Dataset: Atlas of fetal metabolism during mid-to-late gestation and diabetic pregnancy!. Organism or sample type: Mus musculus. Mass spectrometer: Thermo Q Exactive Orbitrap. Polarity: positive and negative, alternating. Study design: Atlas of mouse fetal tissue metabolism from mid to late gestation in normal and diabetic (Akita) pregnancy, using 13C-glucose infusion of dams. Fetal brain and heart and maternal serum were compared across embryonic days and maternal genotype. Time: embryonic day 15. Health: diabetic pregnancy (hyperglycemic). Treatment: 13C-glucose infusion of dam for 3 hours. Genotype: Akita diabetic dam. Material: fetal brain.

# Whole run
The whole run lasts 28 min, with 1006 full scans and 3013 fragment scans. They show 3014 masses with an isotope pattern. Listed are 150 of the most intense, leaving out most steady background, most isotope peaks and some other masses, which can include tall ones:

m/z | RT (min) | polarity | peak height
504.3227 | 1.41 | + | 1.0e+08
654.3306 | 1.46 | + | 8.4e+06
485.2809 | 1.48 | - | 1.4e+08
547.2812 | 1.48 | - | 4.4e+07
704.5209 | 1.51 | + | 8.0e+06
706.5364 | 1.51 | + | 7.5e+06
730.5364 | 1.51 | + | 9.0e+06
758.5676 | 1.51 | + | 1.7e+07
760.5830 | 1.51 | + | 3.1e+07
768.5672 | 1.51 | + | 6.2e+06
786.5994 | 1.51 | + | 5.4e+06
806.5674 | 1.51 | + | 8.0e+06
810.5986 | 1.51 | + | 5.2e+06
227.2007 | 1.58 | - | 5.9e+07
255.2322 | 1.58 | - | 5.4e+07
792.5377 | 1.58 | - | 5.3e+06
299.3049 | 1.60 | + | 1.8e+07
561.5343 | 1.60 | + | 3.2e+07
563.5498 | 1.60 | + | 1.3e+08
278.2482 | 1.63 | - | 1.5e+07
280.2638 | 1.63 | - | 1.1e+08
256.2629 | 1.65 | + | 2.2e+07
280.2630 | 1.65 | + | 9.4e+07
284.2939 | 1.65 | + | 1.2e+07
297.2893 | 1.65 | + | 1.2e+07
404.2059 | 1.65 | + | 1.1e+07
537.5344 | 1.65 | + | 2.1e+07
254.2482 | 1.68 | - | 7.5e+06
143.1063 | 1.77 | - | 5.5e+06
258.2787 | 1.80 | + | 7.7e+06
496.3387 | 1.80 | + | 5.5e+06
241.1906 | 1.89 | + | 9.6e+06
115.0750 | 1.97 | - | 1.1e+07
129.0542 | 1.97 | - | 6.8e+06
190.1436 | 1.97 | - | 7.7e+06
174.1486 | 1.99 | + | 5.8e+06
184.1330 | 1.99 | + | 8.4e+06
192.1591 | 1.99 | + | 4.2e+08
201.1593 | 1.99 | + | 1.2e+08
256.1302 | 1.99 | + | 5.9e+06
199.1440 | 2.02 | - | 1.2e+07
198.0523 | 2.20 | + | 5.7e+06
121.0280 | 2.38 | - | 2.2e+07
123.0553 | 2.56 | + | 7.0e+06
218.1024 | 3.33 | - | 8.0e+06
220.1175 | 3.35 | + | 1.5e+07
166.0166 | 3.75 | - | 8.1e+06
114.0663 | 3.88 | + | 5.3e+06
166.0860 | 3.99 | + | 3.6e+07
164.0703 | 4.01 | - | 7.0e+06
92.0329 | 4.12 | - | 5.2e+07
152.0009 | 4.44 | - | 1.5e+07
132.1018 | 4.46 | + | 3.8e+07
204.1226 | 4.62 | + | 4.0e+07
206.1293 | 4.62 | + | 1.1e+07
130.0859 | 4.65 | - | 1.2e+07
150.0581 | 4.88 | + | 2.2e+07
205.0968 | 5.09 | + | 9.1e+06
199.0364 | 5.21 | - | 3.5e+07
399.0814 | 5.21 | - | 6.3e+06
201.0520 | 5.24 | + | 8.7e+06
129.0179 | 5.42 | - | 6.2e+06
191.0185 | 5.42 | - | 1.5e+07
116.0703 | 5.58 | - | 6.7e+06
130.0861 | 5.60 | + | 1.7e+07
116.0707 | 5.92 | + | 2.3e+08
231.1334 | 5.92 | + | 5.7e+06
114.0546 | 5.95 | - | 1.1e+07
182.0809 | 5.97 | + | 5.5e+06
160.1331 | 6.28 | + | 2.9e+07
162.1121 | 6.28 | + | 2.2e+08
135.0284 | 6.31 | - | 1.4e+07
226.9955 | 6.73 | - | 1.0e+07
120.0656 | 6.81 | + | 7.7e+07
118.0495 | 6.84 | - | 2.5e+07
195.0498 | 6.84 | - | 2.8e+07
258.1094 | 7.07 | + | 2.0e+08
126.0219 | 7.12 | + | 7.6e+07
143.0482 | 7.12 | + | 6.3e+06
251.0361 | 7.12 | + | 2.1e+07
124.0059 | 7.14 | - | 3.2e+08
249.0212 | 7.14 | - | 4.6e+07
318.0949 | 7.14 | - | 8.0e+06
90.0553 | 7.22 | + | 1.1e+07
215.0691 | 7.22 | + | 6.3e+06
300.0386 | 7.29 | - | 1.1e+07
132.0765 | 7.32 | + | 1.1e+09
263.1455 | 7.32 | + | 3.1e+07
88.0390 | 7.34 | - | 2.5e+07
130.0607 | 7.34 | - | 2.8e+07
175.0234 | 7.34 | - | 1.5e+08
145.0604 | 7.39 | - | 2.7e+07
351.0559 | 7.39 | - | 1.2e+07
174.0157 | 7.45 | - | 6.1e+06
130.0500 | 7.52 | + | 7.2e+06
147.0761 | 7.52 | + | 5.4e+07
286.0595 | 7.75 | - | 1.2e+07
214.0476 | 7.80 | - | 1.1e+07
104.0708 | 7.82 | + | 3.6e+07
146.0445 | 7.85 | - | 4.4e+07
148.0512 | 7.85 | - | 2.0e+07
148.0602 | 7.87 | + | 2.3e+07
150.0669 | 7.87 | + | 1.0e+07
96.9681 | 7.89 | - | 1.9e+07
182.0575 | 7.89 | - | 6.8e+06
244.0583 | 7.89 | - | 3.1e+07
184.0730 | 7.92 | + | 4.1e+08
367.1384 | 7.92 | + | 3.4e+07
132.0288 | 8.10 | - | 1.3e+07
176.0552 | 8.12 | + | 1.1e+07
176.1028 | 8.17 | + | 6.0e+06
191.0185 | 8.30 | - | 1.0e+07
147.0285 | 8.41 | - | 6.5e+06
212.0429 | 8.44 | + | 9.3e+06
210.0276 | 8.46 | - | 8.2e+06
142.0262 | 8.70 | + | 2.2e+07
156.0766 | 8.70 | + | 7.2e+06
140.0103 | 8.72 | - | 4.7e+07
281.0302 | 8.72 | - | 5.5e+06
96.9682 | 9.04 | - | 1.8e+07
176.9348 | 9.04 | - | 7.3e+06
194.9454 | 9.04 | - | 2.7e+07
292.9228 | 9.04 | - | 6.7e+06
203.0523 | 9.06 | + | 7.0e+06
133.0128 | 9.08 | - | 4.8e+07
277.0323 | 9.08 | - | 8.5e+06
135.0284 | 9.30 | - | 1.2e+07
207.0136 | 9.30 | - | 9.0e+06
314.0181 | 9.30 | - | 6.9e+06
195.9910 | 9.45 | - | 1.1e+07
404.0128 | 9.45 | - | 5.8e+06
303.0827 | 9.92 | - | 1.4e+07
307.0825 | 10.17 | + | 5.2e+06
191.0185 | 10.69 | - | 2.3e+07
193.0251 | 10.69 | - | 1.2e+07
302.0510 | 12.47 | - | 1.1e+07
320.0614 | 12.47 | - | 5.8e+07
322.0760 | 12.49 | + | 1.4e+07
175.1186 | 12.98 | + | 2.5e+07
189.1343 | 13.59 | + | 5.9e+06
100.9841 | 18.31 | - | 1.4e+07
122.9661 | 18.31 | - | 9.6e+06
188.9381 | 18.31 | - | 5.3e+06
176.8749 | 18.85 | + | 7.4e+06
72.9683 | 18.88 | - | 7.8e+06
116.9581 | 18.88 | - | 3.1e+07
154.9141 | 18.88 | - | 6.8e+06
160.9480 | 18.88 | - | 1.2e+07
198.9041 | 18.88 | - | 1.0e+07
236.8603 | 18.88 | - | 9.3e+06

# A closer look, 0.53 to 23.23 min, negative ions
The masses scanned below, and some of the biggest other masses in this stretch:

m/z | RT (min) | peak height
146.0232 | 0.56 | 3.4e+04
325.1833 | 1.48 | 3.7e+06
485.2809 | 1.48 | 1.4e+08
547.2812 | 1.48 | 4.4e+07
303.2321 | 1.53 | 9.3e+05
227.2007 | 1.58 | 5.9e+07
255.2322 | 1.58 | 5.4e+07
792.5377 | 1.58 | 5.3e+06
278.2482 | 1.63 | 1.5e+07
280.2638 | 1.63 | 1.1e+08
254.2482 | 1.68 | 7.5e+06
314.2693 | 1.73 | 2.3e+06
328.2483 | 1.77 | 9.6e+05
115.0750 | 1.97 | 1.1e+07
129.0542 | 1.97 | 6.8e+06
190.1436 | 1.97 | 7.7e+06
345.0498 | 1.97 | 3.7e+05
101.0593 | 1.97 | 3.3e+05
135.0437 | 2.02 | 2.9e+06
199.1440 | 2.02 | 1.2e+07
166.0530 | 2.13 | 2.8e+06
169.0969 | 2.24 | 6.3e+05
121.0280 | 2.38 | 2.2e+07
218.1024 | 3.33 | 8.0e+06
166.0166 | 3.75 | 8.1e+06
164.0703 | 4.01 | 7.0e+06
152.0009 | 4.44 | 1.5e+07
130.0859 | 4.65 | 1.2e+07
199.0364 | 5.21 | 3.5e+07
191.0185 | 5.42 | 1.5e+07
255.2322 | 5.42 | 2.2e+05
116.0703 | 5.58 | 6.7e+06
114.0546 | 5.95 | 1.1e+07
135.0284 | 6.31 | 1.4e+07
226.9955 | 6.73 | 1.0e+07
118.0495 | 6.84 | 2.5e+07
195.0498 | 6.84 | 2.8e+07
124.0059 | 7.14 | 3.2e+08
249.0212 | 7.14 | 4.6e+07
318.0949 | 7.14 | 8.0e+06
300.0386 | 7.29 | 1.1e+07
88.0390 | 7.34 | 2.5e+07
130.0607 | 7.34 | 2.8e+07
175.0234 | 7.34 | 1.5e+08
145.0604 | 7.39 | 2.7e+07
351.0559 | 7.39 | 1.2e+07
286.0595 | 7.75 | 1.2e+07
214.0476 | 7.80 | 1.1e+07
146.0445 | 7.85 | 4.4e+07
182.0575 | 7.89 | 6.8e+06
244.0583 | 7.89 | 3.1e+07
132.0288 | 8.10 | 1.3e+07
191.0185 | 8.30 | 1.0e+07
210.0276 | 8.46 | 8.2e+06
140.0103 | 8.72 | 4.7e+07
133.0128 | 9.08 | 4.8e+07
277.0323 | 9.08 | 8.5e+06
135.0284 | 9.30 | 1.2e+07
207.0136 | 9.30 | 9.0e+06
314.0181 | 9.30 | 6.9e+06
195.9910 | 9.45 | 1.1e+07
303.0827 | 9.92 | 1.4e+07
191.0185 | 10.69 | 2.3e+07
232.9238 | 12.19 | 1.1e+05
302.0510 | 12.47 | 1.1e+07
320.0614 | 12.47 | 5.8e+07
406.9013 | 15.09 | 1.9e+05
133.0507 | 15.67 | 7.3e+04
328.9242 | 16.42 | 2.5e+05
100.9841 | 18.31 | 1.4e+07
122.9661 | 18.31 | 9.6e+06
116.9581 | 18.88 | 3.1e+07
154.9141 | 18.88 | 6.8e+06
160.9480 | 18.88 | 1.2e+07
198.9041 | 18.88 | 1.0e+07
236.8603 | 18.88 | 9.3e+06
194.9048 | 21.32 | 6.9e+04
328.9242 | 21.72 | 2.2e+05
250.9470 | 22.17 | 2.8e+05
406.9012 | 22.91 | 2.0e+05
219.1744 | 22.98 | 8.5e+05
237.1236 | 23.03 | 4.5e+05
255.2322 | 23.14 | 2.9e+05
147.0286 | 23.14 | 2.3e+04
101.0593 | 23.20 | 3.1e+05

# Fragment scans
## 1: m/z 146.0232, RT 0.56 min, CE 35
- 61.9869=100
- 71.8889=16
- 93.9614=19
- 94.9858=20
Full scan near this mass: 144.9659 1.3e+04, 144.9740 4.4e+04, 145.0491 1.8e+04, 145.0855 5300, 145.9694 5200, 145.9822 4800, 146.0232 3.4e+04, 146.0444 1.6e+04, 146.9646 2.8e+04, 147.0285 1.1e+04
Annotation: Reads as inorganic or metal-containing ion. (p = 0.65)

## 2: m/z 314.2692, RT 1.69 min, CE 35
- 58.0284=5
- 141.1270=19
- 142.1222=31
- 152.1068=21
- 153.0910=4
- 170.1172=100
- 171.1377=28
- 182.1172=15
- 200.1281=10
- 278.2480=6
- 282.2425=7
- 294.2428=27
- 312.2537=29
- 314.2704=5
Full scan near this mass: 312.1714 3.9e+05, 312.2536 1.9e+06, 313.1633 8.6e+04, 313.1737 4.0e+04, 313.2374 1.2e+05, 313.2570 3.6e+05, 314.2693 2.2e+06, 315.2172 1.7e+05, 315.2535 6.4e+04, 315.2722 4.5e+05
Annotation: The ion is C18H36NO3-.

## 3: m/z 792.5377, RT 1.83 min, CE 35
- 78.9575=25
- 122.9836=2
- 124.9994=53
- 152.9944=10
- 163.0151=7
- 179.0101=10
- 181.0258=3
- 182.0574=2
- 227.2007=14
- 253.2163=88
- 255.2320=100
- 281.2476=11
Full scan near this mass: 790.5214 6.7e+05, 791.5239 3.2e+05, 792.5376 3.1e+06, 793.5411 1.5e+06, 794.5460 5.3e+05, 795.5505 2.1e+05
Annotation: Tentatively CCCCCCCCCCCCCCCC(=O)OCC(COP(=O)(O)OCCNC(=O)OCCOC)OC(=O)CCCCCCCCCCCCCCC or a related isomer (C41H80NO11P, [M-H]-). (p = 0.51).
Peaks:
  227.2007 = C14H27O2-
  253.2163 = C16H29O2-
  255.2320 = C16H31O2-
  281.2476 = C18H33O2-

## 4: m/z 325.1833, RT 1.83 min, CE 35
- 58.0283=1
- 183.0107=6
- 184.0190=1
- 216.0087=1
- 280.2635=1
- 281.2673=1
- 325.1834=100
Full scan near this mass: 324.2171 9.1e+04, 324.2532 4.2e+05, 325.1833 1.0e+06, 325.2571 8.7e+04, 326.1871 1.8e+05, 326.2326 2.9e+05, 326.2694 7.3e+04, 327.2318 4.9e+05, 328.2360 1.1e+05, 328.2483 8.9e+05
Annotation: The ion is C18H29O3S-.

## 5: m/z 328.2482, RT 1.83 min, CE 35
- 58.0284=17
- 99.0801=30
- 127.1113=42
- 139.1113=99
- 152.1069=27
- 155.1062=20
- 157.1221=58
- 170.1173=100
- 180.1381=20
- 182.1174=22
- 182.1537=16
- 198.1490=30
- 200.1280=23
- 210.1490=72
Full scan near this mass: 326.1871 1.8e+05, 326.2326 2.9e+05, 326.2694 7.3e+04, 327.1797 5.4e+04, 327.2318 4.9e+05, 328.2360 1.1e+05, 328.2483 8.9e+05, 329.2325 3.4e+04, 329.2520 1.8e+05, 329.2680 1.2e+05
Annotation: Likely formula C18H35NO4 ([M-H]-, ion C18H34NO4-).

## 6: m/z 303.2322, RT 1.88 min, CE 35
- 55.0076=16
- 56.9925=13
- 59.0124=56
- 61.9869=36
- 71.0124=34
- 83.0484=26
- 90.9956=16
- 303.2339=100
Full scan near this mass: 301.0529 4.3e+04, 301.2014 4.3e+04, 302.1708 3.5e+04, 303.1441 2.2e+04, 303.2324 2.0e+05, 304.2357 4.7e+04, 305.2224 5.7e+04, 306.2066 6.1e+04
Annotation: Tentative composition C20H31O2-.

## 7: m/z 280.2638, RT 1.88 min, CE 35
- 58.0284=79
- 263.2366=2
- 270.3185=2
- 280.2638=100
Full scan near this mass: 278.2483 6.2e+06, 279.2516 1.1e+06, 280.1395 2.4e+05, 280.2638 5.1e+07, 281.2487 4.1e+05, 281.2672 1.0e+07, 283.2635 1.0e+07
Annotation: Tentative composition C18H34NO-.

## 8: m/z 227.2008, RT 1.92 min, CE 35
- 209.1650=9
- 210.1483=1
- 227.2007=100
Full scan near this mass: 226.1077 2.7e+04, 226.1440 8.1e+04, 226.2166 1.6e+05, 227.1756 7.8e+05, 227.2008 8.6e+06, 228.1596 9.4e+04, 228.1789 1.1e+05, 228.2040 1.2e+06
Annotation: Tentative composition C14H27O2-. This scan alone may not settle the call.

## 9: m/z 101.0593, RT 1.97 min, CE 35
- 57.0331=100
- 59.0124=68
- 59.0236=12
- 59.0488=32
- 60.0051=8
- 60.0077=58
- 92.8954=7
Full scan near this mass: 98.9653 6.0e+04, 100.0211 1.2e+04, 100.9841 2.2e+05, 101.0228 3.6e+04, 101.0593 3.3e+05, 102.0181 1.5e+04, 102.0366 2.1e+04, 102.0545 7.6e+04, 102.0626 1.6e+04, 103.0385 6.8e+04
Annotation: Losses from the precursor: C2H2O to 59.0488, C3H6 to 59.0124.

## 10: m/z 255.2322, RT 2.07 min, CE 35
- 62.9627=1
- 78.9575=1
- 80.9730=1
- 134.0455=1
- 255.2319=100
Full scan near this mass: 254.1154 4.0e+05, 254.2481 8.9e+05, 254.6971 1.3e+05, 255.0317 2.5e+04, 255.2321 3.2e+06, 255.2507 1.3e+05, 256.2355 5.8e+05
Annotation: The ion is C16H31O2-.

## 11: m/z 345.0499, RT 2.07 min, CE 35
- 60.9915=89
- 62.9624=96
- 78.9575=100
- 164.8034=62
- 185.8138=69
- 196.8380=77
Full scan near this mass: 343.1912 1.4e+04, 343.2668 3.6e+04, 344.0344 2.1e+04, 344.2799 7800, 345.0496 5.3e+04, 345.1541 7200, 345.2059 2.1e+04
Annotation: Reads as inorganic or metal-containing ion. (p = 0.80)

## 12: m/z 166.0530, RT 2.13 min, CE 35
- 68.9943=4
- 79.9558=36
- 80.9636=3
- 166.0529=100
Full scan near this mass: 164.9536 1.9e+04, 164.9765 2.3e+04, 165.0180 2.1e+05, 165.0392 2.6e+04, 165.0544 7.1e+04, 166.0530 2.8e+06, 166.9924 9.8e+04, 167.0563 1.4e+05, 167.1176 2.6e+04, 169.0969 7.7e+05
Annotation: Reads as inorganic or metal-containing ion. This scan alone may not settle the call. (p = 0.78)

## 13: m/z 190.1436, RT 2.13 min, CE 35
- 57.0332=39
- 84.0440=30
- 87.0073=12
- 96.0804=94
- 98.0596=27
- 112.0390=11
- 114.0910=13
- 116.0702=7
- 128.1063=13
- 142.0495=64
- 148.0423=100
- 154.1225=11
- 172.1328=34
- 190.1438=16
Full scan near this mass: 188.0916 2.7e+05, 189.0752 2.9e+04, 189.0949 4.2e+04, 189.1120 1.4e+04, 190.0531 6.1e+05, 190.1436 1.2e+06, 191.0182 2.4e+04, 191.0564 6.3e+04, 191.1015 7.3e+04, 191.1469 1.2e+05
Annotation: The ion is C9H20NO3-. This scan alone may not settle the call.

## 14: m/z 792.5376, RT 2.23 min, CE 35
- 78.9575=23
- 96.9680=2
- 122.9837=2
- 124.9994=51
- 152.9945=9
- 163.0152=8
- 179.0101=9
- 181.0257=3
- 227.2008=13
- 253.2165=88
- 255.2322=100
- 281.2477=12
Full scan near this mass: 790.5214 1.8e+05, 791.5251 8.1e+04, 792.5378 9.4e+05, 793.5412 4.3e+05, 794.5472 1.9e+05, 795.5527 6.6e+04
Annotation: Tentatively CCCCCCCCCCCCCCCC(=O)OCC(COP(=O)(O)OCCNC(=O)OCCOC)OC(=O)CCCCCCCCCCCCCCC or a related isomer (C41H80NO11P, [M-H]-). (p = 0.51).
Peaks:
  227.2008 = C14H27O2-
  253.2165 = C16H29O2-
  255.2322 = C16H31O2-
  281.2477 = C18H33O2-

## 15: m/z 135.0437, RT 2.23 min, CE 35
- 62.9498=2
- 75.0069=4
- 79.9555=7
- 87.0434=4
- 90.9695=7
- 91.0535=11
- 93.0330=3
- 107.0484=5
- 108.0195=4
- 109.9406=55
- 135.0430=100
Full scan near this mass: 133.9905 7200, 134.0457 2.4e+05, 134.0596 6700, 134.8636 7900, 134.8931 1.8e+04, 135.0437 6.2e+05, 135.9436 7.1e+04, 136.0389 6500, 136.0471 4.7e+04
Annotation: Losses from the precursor: CO2 to 91.0535. By mass alone: 108.0195 C4H2N3O-.

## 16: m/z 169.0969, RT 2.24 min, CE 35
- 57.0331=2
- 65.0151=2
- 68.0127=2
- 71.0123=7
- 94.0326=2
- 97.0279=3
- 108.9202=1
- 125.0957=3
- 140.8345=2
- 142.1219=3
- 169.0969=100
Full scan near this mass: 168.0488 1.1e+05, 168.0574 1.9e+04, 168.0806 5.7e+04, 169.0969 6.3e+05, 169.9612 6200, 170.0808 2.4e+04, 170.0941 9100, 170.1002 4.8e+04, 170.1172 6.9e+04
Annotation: Tentative composition C8H13N2O2-. This spectrum alone may not be enough to confirm it.

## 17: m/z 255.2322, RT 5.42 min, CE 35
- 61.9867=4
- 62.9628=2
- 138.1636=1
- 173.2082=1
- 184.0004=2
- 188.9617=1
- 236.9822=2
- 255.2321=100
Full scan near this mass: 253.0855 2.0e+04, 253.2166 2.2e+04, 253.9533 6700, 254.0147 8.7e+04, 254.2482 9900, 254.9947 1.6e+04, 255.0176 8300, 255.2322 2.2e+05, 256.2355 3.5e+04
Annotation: The ion is C16H31O2-.

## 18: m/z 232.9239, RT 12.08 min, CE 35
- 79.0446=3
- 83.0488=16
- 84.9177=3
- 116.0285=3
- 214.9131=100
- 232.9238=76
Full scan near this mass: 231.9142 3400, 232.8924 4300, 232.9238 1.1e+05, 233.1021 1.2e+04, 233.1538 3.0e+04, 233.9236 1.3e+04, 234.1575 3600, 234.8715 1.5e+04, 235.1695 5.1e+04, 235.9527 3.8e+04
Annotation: Reads as inorganic or metal-containing ion. (p = 0.65)

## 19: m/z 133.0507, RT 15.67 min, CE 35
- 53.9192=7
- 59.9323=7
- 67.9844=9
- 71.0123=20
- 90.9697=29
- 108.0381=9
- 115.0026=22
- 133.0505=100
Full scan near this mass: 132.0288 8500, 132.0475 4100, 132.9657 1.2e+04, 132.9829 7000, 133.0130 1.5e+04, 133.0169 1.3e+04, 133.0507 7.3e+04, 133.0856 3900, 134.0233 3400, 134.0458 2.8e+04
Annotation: The ion is C5H9O4-. This scan alone may not settle the call.

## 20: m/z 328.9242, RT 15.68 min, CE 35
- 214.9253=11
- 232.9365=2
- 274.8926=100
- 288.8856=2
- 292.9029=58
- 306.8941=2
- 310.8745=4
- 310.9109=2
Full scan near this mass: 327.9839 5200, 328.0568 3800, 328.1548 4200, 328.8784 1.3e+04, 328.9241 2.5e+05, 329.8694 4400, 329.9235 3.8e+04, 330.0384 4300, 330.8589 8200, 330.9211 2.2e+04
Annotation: Reads as inorganic or metal-containing ion. (p = 0.80)

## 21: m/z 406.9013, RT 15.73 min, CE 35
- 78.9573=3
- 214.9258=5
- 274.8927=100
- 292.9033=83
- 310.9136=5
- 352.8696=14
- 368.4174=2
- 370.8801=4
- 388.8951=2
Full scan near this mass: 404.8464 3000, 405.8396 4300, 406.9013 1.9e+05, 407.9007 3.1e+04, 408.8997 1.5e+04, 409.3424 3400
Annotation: Reads as inorganic or metal-containing ion. (p = 0.80)

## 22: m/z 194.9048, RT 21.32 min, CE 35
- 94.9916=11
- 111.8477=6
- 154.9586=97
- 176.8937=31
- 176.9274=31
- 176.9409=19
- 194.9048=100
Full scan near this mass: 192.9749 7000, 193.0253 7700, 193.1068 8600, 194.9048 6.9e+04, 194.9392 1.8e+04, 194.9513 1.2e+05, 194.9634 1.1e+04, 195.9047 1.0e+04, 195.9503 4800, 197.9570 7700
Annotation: Reads as inorganic or metal-containing ion. (p = 0.80) The spectrum may be mixed.

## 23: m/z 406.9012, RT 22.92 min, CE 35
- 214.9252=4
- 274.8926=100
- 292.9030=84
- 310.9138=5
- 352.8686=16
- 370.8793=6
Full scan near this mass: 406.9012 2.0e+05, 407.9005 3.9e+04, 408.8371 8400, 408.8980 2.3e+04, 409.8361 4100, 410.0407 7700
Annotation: Reads as inorganic or metal-containing ion. (p = 0.80)

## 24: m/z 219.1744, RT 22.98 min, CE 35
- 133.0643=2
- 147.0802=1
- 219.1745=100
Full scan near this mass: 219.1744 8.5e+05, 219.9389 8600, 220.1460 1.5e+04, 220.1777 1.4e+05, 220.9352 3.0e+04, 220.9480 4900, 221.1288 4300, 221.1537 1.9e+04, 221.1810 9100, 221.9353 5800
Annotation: Tentative composition C15H23O-.

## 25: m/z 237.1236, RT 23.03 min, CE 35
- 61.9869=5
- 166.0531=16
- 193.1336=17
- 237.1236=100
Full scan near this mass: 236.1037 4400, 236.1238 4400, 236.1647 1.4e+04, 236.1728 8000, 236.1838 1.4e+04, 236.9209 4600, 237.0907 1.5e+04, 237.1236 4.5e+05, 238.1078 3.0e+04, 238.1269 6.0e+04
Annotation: Tentative composition C12H17N2O3-. This scan alone may not settle the call.

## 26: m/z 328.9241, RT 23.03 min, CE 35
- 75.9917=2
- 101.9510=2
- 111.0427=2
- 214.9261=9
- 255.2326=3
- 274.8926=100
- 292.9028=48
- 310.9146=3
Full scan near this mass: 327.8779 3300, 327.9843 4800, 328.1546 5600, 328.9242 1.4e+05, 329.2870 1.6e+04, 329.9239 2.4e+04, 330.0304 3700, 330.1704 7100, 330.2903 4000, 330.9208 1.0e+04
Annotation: Reads as inorganic or metal-containing ion. (p = 0.80)

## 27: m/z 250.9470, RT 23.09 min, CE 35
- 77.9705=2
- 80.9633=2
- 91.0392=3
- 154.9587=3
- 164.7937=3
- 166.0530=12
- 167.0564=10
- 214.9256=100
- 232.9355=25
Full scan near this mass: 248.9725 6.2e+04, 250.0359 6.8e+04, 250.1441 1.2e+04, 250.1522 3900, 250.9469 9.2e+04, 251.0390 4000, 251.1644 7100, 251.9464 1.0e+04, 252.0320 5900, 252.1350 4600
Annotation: Reads as inorganic or metal-containing ion. (p = 0.80)

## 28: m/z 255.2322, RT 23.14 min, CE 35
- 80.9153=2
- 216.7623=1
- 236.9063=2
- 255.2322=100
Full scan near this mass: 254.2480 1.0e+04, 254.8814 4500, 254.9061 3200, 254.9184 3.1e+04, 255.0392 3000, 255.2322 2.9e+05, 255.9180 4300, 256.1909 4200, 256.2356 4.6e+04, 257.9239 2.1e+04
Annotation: The ion is C16H31O2-.

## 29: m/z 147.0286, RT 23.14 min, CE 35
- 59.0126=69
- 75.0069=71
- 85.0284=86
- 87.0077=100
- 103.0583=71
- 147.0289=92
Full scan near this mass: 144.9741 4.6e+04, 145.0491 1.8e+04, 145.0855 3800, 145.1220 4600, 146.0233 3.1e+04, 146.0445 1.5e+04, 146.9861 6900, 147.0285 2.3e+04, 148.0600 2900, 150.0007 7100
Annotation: Tentative composition C5H7O5-. This scan alone may not settle the call.

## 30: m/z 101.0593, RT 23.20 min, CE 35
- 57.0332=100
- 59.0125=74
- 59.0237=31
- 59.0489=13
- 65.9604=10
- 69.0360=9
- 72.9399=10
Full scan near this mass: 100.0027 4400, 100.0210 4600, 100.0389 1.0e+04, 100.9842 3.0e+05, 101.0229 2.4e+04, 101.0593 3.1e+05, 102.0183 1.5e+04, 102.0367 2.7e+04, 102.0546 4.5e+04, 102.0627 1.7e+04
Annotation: Losses from the precursor: C3H6 to 59.0125. The spectrum may be mixed.

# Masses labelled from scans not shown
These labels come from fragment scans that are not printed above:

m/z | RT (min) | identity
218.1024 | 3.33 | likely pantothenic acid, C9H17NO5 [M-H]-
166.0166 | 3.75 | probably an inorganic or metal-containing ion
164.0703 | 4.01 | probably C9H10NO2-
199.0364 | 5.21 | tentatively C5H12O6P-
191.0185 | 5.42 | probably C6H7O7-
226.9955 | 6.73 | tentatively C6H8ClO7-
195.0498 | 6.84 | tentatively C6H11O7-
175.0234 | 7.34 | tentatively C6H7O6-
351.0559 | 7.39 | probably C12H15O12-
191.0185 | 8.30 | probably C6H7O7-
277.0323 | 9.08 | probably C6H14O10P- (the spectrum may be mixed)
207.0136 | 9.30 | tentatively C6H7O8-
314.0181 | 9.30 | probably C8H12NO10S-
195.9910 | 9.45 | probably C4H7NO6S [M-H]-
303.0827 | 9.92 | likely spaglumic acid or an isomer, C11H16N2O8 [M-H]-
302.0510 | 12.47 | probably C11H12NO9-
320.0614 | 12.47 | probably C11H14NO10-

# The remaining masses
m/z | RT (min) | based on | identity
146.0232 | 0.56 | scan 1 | probably an inorganic or metal-containing ion
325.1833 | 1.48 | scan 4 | probably C18H29O3S-
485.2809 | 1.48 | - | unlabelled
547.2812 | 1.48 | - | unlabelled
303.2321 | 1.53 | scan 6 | tentatively C20H31O2-
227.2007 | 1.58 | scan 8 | tentatively C14H27O2-
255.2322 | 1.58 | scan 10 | probably C16H31O2-
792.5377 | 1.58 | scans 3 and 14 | tentatively CCCCCCCCCCCCCCCC(=O)OCC(COP(=O)(O)OCCNC(=O)OCCOC)OC(=O)CCCCCCCCCCCCCCC or an isomer, C41H80NO11P [M-H]-
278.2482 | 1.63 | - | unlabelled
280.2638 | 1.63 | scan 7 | tentatively C18H34NO-
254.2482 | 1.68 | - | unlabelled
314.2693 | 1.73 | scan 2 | probably C18H36NO3-
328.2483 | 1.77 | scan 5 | probably C18H35NO4 [M-H]-
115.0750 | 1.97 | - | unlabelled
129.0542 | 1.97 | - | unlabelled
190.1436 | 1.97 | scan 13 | probably C9H20NO3-
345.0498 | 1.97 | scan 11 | probably an inorganic or metal-containing ion
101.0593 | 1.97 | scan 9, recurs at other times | unlabelled (perhaps background, or a peak's tail)
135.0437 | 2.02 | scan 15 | unlabelled
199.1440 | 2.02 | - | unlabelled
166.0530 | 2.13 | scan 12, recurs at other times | probably an inorganic or metal-containing ion (perhaps background, or a peak's tail)
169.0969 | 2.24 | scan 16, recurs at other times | tentatively C8H13N2O2- (perhaps background, or a peak's tail)
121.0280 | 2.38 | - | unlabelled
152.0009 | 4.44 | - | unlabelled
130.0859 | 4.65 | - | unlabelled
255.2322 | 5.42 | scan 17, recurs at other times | probably C16H31O2- (perhaps background, or a peak's tail)
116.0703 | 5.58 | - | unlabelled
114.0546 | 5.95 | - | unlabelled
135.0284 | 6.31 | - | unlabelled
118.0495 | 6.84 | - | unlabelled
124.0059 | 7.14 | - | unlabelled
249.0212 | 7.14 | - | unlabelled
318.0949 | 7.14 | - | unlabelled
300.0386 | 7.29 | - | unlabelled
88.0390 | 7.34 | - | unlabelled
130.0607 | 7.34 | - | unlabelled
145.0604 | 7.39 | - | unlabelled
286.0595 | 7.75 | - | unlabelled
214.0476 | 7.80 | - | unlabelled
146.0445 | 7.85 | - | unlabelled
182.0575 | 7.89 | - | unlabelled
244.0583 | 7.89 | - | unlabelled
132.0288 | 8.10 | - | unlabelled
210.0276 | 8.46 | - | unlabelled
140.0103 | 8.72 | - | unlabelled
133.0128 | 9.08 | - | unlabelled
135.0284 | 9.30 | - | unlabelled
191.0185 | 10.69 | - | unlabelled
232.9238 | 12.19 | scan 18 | probably an inorganic or metal-containing ion
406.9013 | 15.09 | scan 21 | probably an inorganic or metal-containing ion
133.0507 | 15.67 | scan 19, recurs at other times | probably C5H9O4- (perhaps background, or a peak's tail)
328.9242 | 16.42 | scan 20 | probably an inorganic or metal-containing ion
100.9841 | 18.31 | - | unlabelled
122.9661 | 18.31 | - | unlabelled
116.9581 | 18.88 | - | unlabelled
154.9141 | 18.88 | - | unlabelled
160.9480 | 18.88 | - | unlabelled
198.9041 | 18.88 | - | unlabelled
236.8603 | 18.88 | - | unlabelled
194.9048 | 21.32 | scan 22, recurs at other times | probably an inorganic or metal-containing ion (perhaps background, or a peak's tail)
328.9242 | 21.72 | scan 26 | probably an inorganic or metal-containing ion
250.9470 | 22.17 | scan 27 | probably an inorganic or metal-containing ion
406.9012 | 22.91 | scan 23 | probably an inorganic or metal-containing ion
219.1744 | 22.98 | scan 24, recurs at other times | tentatively C15H23O- (perhaps background, or a peak's tail)
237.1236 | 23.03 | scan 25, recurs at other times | tentatively C12H17N2O3- (perhaps background, or a peak's tail)
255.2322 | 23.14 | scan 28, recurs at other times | probably C16H31O2- (perhaps background, or a peak's tail)
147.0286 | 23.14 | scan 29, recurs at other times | tentatively C5H7O5- (perhaps background, or a peak's tail)
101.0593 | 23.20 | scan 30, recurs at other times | unlabelled (perhaps background, or a peak's tail)